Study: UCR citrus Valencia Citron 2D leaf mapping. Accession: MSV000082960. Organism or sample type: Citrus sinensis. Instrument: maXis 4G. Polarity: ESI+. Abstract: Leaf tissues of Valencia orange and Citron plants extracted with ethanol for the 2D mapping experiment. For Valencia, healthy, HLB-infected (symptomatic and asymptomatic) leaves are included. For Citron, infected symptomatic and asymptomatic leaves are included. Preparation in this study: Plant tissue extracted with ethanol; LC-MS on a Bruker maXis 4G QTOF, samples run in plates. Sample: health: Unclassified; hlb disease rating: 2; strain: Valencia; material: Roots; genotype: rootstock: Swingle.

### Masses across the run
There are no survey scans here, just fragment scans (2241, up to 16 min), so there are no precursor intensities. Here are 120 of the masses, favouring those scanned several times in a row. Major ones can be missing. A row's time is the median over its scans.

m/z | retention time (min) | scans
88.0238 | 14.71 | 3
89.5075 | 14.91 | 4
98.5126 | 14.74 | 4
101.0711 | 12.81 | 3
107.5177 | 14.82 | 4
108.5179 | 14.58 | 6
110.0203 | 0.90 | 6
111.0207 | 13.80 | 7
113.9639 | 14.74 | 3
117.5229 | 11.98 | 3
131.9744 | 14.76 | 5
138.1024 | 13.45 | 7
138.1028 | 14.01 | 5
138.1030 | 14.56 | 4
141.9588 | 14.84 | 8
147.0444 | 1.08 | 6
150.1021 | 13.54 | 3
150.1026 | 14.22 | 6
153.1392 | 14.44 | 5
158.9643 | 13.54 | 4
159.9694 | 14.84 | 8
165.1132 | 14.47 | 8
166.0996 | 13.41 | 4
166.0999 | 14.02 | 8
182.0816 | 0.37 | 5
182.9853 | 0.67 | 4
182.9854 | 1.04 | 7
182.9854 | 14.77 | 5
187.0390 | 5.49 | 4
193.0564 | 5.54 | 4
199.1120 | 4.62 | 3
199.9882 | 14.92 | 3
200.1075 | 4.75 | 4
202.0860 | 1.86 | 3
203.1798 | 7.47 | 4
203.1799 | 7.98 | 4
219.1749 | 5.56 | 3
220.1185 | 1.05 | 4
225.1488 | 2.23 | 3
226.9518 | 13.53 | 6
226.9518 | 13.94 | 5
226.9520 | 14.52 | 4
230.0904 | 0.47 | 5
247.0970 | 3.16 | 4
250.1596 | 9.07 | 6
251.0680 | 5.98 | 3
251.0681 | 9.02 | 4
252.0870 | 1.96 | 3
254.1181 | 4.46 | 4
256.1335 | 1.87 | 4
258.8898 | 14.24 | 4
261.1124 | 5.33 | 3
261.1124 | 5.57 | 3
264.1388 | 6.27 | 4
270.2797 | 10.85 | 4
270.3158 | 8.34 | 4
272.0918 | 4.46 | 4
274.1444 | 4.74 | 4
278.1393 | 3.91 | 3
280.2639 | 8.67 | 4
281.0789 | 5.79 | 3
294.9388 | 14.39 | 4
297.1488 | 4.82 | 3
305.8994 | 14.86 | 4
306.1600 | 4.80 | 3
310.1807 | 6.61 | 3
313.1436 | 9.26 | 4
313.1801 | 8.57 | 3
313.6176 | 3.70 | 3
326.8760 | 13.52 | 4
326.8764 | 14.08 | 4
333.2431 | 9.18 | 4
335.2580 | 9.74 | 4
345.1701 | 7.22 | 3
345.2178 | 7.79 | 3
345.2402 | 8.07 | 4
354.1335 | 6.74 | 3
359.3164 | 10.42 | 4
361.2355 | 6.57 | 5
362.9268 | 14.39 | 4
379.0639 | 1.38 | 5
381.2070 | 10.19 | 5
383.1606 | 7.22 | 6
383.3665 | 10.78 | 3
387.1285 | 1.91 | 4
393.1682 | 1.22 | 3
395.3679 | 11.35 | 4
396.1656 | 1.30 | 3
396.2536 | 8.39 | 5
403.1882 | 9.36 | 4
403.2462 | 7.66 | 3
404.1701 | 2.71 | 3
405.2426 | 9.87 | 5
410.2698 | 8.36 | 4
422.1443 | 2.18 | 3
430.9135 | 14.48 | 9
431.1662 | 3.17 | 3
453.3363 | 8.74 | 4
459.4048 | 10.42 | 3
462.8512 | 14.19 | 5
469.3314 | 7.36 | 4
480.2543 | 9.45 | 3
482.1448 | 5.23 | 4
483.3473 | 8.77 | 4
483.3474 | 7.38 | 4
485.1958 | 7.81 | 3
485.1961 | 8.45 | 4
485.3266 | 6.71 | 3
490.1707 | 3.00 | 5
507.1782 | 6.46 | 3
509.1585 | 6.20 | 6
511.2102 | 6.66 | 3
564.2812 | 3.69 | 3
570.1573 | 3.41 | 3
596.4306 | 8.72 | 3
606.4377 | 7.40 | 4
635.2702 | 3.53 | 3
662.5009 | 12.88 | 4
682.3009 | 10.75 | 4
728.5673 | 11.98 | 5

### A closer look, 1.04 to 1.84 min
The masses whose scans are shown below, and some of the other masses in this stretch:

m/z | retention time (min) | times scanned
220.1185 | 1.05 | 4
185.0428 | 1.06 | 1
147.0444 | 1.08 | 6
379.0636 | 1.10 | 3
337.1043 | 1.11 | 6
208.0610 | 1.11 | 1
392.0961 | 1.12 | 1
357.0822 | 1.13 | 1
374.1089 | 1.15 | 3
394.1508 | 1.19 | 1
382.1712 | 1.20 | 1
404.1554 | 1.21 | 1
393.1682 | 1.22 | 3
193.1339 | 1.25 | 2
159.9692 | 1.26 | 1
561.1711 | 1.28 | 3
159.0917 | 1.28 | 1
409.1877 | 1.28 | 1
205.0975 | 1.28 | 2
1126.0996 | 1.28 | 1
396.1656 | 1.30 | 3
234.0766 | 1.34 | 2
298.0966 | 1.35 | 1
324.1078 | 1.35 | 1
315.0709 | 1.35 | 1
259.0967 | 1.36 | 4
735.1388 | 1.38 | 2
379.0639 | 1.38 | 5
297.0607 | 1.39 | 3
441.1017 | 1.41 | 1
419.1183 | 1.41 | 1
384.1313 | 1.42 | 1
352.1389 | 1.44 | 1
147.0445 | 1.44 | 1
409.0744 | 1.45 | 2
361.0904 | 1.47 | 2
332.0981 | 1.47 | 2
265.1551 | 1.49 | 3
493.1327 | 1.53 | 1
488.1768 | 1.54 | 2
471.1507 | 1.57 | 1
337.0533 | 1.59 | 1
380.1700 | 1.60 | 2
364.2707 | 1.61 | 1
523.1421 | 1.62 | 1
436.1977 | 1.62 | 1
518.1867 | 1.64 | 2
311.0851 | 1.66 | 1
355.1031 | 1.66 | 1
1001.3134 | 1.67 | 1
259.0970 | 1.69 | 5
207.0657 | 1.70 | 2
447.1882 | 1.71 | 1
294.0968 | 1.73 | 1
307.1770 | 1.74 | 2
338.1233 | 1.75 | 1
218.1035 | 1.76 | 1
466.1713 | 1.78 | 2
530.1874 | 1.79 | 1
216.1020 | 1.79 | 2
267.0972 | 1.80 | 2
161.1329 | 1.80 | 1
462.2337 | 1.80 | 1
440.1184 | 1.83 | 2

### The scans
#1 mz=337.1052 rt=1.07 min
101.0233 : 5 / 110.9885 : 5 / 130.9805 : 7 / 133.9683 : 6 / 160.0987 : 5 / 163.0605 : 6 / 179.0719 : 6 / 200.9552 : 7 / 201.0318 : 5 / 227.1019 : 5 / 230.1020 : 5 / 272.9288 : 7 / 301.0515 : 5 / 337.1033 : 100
Tentative composition C18H18NaO5+. This ion alone may not settle the call.

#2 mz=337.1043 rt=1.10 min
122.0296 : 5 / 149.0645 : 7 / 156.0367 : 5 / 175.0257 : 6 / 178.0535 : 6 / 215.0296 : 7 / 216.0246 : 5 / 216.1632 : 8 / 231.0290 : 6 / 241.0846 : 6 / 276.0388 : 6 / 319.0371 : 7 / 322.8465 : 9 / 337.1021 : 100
Composition C18H18NaO5+; not identified further. This ion alone may not settle the call.

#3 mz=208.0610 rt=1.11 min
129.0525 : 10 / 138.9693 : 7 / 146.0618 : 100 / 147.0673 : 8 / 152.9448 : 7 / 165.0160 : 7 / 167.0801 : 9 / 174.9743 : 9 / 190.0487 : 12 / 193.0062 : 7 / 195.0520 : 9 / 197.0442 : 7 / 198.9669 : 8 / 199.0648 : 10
Tentative composition C10H10NO4+. Much of the strong signal is not assigned to this ion.

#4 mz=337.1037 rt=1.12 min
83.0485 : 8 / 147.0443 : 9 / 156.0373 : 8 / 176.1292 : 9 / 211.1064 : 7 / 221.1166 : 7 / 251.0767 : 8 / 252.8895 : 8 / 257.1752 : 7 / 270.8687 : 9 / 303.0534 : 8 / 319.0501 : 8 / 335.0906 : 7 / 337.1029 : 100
Tentative composition C18H18NaO5+. This ion alone may not settle the call.

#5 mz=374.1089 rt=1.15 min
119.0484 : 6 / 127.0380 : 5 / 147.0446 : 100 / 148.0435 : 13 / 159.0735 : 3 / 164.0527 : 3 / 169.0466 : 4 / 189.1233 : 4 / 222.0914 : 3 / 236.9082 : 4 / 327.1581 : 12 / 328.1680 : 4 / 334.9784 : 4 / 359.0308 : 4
Tentative composition C15H20NO10+. This ion alone may not settle the call.
Fragment ions: 119.0484 C8H7O+; 127.0380 C6H7O3+; 147.0446 C9H7O2+

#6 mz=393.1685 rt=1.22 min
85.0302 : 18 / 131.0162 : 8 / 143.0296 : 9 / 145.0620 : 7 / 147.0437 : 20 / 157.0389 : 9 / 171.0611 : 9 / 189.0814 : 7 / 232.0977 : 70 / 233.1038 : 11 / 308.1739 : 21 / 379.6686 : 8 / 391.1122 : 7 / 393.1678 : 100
Unknown.

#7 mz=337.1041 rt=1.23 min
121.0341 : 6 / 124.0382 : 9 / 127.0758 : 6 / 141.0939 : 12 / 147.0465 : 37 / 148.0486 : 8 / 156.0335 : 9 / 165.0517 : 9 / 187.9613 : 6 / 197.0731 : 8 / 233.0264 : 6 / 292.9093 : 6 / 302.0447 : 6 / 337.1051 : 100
Composition C18H18NaO5+; not identified further. This ion alone may not settle the call.

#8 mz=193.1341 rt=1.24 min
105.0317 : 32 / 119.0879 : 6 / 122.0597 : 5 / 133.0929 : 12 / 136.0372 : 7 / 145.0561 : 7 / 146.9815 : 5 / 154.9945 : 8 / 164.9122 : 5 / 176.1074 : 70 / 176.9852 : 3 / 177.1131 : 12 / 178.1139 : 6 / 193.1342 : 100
Composition C11H17N2O+; not identified further. A better scan would help confirm this.

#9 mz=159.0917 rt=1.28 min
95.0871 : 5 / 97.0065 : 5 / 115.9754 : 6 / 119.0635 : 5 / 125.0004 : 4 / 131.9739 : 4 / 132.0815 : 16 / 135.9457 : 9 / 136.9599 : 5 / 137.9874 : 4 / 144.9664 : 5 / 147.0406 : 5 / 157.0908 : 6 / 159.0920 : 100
Tentative composition C10H11N2+. The call may need more than this one scan.

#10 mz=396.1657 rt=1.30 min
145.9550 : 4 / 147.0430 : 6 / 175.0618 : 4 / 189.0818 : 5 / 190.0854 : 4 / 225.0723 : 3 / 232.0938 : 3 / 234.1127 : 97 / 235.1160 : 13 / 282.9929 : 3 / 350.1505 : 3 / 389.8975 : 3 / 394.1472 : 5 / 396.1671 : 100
C19H26NO8+; most likely C19H25NO8 as [M+H]+. No structure assigned.
Fragment ions: 147.0430 C9H7O2+; 190.0854 C11H12NO2+; 234.1127 C13H16NO3+; 396.1671 C19H26NO8+ precursor
Possible structures for C19H25NO8 [M+H]+ (probability): CC(O)Cc1cc(=O)c2cc(OC3OC(CO)C(O)C(O)C3O)ccc2n1C (in silico): 0.12; none of these: 0.88

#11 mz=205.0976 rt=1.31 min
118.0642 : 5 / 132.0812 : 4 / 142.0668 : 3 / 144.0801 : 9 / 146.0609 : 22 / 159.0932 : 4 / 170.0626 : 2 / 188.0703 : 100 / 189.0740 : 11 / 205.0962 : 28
Tryptophan, C11H12N2O2, [M+H]+, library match (level 2). SMILES NC(Cc1c[nH]c2ccccc12)C(=O)O Could also be O=C(O)CNCc1c[nH]c2ccccc12.
Fragment ions: 118.0642 C8H8N+ (loss of C3H5NO2); 132.0812 C9H10N+ (loss of C2H3NO2); 144.0801 C10H10N+ (loss of CH3NO2); 146.0609 C9H8NO+ (loss of C2H5NO); 159.0932 C10H11N2+ (loss of CH2O2); 188.0703 C11H10NO2+ (loss of NH3); 205.0962 C11H13N2O2+ precursor

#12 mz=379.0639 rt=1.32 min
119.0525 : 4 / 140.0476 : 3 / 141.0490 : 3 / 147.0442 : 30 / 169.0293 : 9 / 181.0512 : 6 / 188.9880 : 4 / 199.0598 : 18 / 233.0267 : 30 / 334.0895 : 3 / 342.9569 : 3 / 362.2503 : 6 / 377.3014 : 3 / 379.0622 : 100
Tentative composition C15H16NaO10+. A better scan would help confirm this.
Fragment ions: 147.0442 C9H7O2+; 181.0512 C9H9O4+; 233.0267 C6H10NaO8+; 379.0622 C15H16NaO10+ precursor
Possible structures for C15H16O10 [M+Na]+ (probability): Coumaroyl + C6H9O8, O=C(C=Cc1ccc(O)cc1)OC(C(=O)O)C(O)C(O)C(O)C(=O)O: 0.13; none of these: 0.87

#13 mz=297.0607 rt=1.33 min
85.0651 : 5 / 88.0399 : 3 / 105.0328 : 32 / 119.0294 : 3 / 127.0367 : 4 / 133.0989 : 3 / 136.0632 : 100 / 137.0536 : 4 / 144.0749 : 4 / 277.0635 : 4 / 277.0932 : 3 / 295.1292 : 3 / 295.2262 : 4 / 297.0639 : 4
Tentative composition C13H13O8+. A better scan would help confirm this. Much of the strong signal is not assigned to this ion.

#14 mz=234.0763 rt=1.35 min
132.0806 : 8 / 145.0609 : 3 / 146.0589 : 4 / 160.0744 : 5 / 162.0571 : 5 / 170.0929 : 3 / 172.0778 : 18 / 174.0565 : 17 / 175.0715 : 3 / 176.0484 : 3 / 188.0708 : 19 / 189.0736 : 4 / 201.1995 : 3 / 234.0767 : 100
Composition C12H12NO4+; not identified further. A better scan would help confirm this.

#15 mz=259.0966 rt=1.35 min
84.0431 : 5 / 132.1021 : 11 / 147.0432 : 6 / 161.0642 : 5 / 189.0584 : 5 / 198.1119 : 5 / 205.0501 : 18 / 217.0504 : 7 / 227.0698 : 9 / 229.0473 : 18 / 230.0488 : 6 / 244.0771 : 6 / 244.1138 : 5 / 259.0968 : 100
Composition C15H15O4+; not identified further.

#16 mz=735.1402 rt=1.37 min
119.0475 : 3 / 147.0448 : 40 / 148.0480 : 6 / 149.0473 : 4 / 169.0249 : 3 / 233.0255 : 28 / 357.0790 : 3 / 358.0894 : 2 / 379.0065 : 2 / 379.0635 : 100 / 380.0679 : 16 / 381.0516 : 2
Composition C30H32NaO20+; not identified further.
Fragment ions: 147.0448 C9H7O2+

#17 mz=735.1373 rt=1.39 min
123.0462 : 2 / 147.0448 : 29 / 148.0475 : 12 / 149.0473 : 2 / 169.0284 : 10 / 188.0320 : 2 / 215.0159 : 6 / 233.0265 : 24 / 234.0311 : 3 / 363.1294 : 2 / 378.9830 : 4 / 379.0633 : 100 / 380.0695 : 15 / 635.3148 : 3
Composition C30H32NaO20+; not identified further.
Fragment ions: 147.0448 C9H7O2+; 215.0159 C6H8NaO7+; 233.0265 C6H10NaO8+

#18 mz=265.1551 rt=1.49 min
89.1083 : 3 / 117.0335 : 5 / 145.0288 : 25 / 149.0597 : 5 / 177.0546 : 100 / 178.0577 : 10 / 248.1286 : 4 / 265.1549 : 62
Neutral formula C14H20N2O3 ([M+H]+); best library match Feruloylputrescine, SMILES C(CN)CCNC(=O)C=Cc1ccc(O)c(OC)c1.
Fragment ions: 89.1083 C4H13N2+ from *NCCCCN; 117.0335 C8H5O+; 145.0288 C9H5O2+; 149.0597 C9H9O2+ from *C=Cc1ccc(O)c(OC)c1; 177.0546 C10H9O3+ feruloyl acylium; 248.1286 C14H18NO3+ (loss of NH3); 265.1549 C14H21N2O3+ precursor

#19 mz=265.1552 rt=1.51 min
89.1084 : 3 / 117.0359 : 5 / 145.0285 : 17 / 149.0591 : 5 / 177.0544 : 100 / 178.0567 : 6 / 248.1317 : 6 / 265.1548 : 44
Feruloylputrescine, C14H20N2O3, [M+H]+, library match (level 2). SMILES COc1cc(C=CC(=O)NCCCCN)ccc1O.
Fragment ions: 89.1084 C4H13N2+ from *NCCCCN; 145.0285 C9H5O2+; 149.0591 C9H9O2+ from *C=Cc1ccc(O)c(OC)c1; 177.0544 C10H9O3+ feruloyl acylium; 265.1548 C14H21N2O3+ precursor

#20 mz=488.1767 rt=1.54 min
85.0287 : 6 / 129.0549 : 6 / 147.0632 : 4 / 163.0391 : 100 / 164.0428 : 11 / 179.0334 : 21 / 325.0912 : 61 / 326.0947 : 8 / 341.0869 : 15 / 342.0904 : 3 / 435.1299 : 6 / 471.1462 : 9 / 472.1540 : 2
Tentatively CC1OC(OCC2OC(Oc3ccc4ccc(=O)oc4c3)C(O)C(O)C2O)C(O)C(O)C1O or a related isomer (C21H26O12, [M+NH4]+).
Fragment ions: 85.0287 C4H5O2+; 129.0549 C6H9O3+; 163.0391 C9H7O3+; 179.0334 C9H7O4+; 325.0912 C15H17O8+; 341.0869 C15H17O9+; 435.1299 C21H23O10+ (loss of 2 H2O + NH3); 471.1462 C21H27O12+ (loss of NH3)

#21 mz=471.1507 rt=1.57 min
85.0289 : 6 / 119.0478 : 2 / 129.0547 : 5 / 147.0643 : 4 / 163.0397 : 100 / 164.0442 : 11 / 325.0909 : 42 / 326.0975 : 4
Elutes with scan 20, and the two masses fit one molecule, C21H26O12, as [M+NH4]+ there and [M+H]+ here. That would make the ion C21H27O12+.
Fragment ions: 85.0289 C4H5O2+; 129.0547 C6H9O3+; 163.0397 C9H7O3+; 325.0909 C15H17O8+
Possible structures for C21H26O12 [M+H]+ (probability): CC1OC(OCC2OC(Oc3ccc4ccc(=O)oc4c3)C(O)C(O)C2O)C(O)C(O)C1O: 0.43; CC1OC(OC2C(Oc3ccc4ccc(=O)oc4c3)OC(CO)C(O)C2O)C(O)C(O)C1O: 0.06; none of these: 0.51

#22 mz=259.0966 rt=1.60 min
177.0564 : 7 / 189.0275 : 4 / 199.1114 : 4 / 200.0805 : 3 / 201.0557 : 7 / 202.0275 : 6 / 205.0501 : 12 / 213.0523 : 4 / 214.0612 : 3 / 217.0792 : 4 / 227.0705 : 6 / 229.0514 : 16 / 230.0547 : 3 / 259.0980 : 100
Composition C15H15O4+; not identified further.
Fragment ions: 177.0564 C10H9O3+ (loss of C5H6O); 201.0557 C12H9O3+ (loss of C3H6O); 205.0501 C11H9O4+ (loss of C4H6); 227.0705 C14H11O3+ (loss of CH4O); 229.0514 C13H9O4+ (loss of C2H6); 259.0980 C15H15O4+ precursor
Possible structures for C15H16O5 [M+H-H2O]+ (probability): COc1cc2ccc(=O)oc2c2c1OC(C(C)(C)O)C2 (in silico): 0.11; Methoxy rutaretin, COc1c2c(cc3ccc(=O)oc13)CC(C(C)(C)O)O2: 0.08; COc1cc2oc(=O)ccc2c2c1CC(C(C)(C)O)O2: 0.03; none of these: 0.78

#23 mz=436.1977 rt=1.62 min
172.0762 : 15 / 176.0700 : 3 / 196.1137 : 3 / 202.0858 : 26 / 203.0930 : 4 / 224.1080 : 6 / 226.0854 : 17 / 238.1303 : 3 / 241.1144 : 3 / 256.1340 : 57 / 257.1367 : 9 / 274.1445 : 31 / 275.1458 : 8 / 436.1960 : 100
C22H30NO8+; most likely C22H29NO8 as [M+H]+. No structure assigned.
Fragment ions: 172.0762 C11H10NO+; 176.0700 C10H10NO2+; 196.1137 C14H14N+; 202.0858 C12H12NO2+; 203.0930 C9H15O5+; 224.1080 C15H14NO+; 226.0854 C14H12NO2+; 238.1303 C9H20NO6+; 256.1340 C16H18NO2+; 274.1445 C16H20NO3+; 436.1960 C22H30NO8+ precursor

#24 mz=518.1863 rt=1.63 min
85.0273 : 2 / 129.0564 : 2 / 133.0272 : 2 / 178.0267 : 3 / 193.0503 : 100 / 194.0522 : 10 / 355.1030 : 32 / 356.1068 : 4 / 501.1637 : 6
C22H32NO13+; most likely C22H28O13 as [M+NH4]+. No structure assigned.
Fragment ions: 193.0503 C10H9O4+; 355.1030 C16H19O9+; 501.1637 C22H29O13+ (loss of NH3)
Possible structures for C22H28O13 [M+NH4]+ (probability): COc1cc2ccc(=O)oc2cc1OC1OC(COC2OC(C)C(O)C(O)C2O)C(O)C(O)C1O: 0.19; COc1cc2oc(=O)ccc2cc1OC1OC(COC2OC(C)C(O)C(O)C2O)C(O)C(O)C1O (in silico): 0.03; none of these: 0.78

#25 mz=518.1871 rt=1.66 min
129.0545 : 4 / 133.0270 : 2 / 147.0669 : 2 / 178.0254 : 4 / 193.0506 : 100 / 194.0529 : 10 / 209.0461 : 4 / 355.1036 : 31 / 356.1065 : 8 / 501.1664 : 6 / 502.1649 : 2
C22H32NO13+; most likely C22H28O13 as [M+NH4]+. No structure assigned.
Fragment ions: 129.0545 C6H9O3+; 193.0506 C10H9O4+; 355.1036 C16H19O9+
Possible structures for C22H28O13 [M+NH4]+ (probability): COc1cc2ccc(=O)oc2cc1OC1OC(COC2OC(C)C(O)C(O)C2O)C(O)C(O)C1O: 0.19; COc1cc2oc(=O)ccc2cc1OC1OC(COC2OC(C)C(O)C(O)C2O)C(O)C(O)C1O (in silico): 0.03; none of these: 0.78

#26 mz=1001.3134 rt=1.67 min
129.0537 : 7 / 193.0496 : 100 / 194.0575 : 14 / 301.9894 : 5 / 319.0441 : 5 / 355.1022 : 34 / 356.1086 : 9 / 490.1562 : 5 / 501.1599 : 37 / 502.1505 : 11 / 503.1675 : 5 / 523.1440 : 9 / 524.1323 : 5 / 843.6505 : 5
Elutes with scan 24, and the two masses fit one molecule, C22H28O13, as [M+NH4]+ there and [2M+H]+ here. So this ion is probably C44H57O26+.
Fragment ions: 129.0537 C6H9O3+; 193.0496 C10H9O4+; 319.0441 C15H11O8+; 355.1022 C16H19O9+

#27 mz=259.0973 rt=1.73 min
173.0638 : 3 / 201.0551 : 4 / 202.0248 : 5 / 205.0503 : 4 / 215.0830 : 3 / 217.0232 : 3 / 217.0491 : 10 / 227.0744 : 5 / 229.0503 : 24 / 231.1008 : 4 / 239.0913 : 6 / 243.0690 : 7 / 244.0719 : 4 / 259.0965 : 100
Composition C15H15O4+; not identified further.
Fragment ions: 201.0551 C12H9O3+ (loss of C3H6O); 205.0503 C11H9O4+ (loss of C4H6); 217.0491 C12H9O4+ (loss of C3H6); 229.0503 C13H9O4+ (loss of C2H6); 231.1008 C14H15O3+ (loss of CO); 259.0965 C15H15O4+ precursor
Possible structures for C15H14O4 [M+H]+ (probability): 5-Methoxyseselin, COc1cc2c(c3oc(=O)ccc13)C=CC(C)(C)O2: 0.23; Alloxanthoxyletin, COc1cc2oc(=O)ccc2c2c1C=CC(C)(C)O2: 0.10; 5-methoxy-2,2-dimethylpyrano[3,2-h]chromen-9-one, COc1cc2ccc(=O)oc2c2c1C=CC(C)(C)O2: 0.08; Xanthoxyletin, COc1c2c(cc3oc(=O)ccc13)OC(C)(C)C=C2: 0.07; 3-methoxy-8,8-dimethylpyrano[2,3-f]chromen-2-one, COc1cc2ccc3c(c2oc1=O)C=CC(C)(C)O3: 0.06; none of these: 0.46

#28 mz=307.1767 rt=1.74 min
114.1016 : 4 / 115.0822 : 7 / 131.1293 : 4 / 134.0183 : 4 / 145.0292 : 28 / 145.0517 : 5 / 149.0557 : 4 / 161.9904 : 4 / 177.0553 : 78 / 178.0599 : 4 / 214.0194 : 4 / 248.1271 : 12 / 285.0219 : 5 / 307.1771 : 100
C15H23N4O3+; most likely C15H22N4O3 as [M+H]+. No structure assigned.
Fragment ions: 114.1016 C5H12N3+; 131.1293 C5H15N4+; 145.0292 C9H5O2+; 145.0517 C7H5N4+; 177.0553 C10H9O3+; 307.1771 C15H23N4O3+ precursor
Possible structures for C15H22N4O3 [M+H]+ (probability): Feruloyl agmatine, COc1cc(C=CC(=O)NCCCCNC(=N)N)ccc1O: 0.43; none of these: 0.57

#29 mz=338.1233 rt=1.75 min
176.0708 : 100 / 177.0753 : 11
C16H20NO7+; most likely C16H19NO7 as [M+H]+. No structure assigned.
Fragment ions: 176.0708 C10H10NO2+
Possible structures for C16H19NO7 [M+H]+ (probability): Cn1c(=O)cc(OC2OC(CO)C(O)C(O)C2O)c2ccccc21 (in silico): 0.14; none of these: 0.86

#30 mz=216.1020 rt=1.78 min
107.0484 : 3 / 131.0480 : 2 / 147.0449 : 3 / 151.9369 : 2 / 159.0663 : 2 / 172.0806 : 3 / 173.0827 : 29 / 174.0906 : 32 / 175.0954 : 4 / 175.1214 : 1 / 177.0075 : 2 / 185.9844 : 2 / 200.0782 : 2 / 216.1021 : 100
C13H14NO2+; most likely C13H13NO2 as [M+H]+. No structure assigned.
Fragment ions: 107.0484 C7H7O+; 131.0480 C9H7O+ (loss of C4H7NO); 147.0449 C9H7O2+ (loss of C4H7N); 174.0906 C11H12NO+ (loss of C2H2O); 216.1021 C13H14NO2+ precursor
Possible structures for C13H13NO2 [M+H]+ (probability): CC(=O)Cc1cc(=O)c2ccccc2n1C (in silico): 0.18; none of these: 0.82

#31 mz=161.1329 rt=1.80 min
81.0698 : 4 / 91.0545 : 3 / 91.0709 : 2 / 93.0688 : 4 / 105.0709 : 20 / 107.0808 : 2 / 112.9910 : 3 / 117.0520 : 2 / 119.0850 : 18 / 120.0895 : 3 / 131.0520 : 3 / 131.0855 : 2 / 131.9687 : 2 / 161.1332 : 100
Composition C12H17+; not identified further.
Fragment ions: 81.0698 C6H9+ (loss of C6H8); 91.0545 C7H7+ (loss of C5H10); 93.0688 C7H9+ (loss of C5H8); 105.0709 C8H9+ (loss of C4H8); 119.0850 C9H11+ (loss of C3H6); 131.0855 C10H11+ (loss of C2H6); 161.1332 C12H17+ precursor

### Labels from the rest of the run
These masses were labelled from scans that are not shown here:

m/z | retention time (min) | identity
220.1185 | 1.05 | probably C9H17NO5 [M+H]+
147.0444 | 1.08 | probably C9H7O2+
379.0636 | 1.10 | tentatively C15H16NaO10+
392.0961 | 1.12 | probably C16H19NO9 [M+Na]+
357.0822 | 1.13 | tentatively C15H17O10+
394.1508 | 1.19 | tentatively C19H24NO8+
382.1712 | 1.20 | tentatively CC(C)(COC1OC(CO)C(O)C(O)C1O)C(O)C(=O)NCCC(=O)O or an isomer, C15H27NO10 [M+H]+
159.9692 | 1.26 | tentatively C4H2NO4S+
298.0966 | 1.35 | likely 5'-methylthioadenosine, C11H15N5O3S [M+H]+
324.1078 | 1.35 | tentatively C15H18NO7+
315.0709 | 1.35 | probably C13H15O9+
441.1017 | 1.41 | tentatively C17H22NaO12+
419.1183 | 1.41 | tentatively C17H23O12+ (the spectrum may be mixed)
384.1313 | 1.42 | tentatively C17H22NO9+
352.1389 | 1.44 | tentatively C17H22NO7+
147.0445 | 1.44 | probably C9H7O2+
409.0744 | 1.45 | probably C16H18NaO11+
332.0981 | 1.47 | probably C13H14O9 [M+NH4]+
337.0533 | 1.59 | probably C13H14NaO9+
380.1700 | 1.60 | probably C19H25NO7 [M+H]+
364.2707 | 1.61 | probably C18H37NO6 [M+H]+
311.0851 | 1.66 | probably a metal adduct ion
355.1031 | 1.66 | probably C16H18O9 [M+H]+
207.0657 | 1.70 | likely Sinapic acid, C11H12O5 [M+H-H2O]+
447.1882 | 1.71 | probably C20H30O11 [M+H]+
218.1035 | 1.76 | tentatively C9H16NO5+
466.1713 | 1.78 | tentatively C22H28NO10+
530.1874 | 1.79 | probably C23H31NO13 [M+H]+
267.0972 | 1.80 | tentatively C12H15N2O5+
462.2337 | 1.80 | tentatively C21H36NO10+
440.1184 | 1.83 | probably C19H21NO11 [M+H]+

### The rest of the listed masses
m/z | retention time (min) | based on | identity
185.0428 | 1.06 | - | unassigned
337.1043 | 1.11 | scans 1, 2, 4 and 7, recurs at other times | tentatively C18H18NaO5+ (perhaps background, or a peak's tail)
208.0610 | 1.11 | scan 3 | tentatively C10H10NO4+ (the spectrum may be mixed)
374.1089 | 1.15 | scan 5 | tentatively C15H20NO10+
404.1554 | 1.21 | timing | probably [M+Na]+ of the molecule that gives 382.1712 (C15H27NO10)
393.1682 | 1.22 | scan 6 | unassigned
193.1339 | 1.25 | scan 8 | probably C11H17N2O+
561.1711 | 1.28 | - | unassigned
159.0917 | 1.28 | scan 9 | tentatively C10H11N2+
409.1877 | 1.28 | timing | probably [2M+H]+ of the molecule that gives 205.0975 (putatively Tryptophan or an isomer)
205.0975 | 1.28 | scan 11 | putatively Tryptophan or an isomer, C11H12N2O2 [M+H]+
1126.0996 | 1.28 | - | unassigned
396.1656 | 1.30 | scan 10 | probably C19H25NO8 [M+H]+
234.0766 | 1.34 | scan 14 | probably C12H12NO4+
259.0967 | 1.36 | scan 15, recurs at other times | probably C15H15O4+ (perhaps background, or a peak's tail)
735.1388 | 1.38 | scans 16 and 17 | C30H32NaO20+
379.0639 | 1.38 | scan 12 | tentatively C15H16NaO10+
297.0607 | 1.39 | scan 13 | tentatively C13H13O8+ (the spectrum may be mixed)
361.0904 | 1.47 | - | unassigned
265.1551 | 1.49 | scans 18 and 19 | putatively Feruloylputrescine, C14H20N2O3 [M+H]+
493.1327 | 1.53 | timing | probably [M+Na]+ of the molecule that gives 488.1768 (C21H26O12)
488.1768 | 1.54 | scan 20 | tentatively CC1OC(OCC2OC(Oc3ccc4ccc(=O)oc4c3)C(O)C(O)C2O)C(O)C(O)C1O or an isomer, C21H26O12 [M+NH4]+
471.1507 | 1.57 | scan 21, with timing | probably [M+H]+ of the molecule that gives 488.1768 (C21H26O12)
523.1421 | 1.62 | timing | probably [M+Na]+ of the molecule that gives 518.1867 (C22H28O13)
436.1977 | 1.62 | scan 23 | probably C22H29NO8 [M+H]+
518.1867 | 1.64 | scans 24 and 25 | probably C22H28O13 [M+NH4]+
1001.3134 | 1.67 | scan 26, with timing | probably [2M+H]+ of the molecule that gives 518.1867 (C22H28O13)
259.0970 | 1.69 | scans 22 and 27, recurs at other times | C15H15O4+ (perhaps background, or a peak's tail)
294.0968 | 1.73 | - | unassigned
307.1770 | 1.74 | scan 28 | probably C15H22N4O3 [M+H]+
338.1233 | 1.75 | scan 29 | probably C16H19NO7 [M+H]+
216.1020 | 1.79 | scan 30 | probably C13H13NO2 [M+H]+
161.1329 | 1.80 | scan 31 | C12H17+

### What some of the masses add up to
- At 1.20 min, 2 masses probably come from one molecule, tentatively CC(C)(COC1OC(CO)C(O)C(O)C1O)C(O)C(=O)NCCC(=O)O or an isomer (C15H27NO10): 382.1712 [M+H]+ and 404.1554 [M+Na]+.
- At 1.28 min, 2 masses probably come from one molecule, putatively Tryptophan or an isomer (C11H12N2O2): 205.0975 [M+H]+ and 409.1877 [2M+H]+.
- At 1.54 min, 3 masses probably come from one molecule, tentatively CC1OC(OCC2OC(Oc3ccc4ccc(=O)oc4c3)C(O)C(O)C2O)C(O)C(O)C1O or an isomer (C21H26O12): 488.1768 [M+NH4]+, 471.1507 [M+H]+ and 493.1327 [M+Na]+.
- At 1.64 min, 3 masses probably come from one molecule, C22H28O13: 518.1867 [M+NH4]+, 523.1421 [M+Na]+ and 1001.3134 [2M+H]+.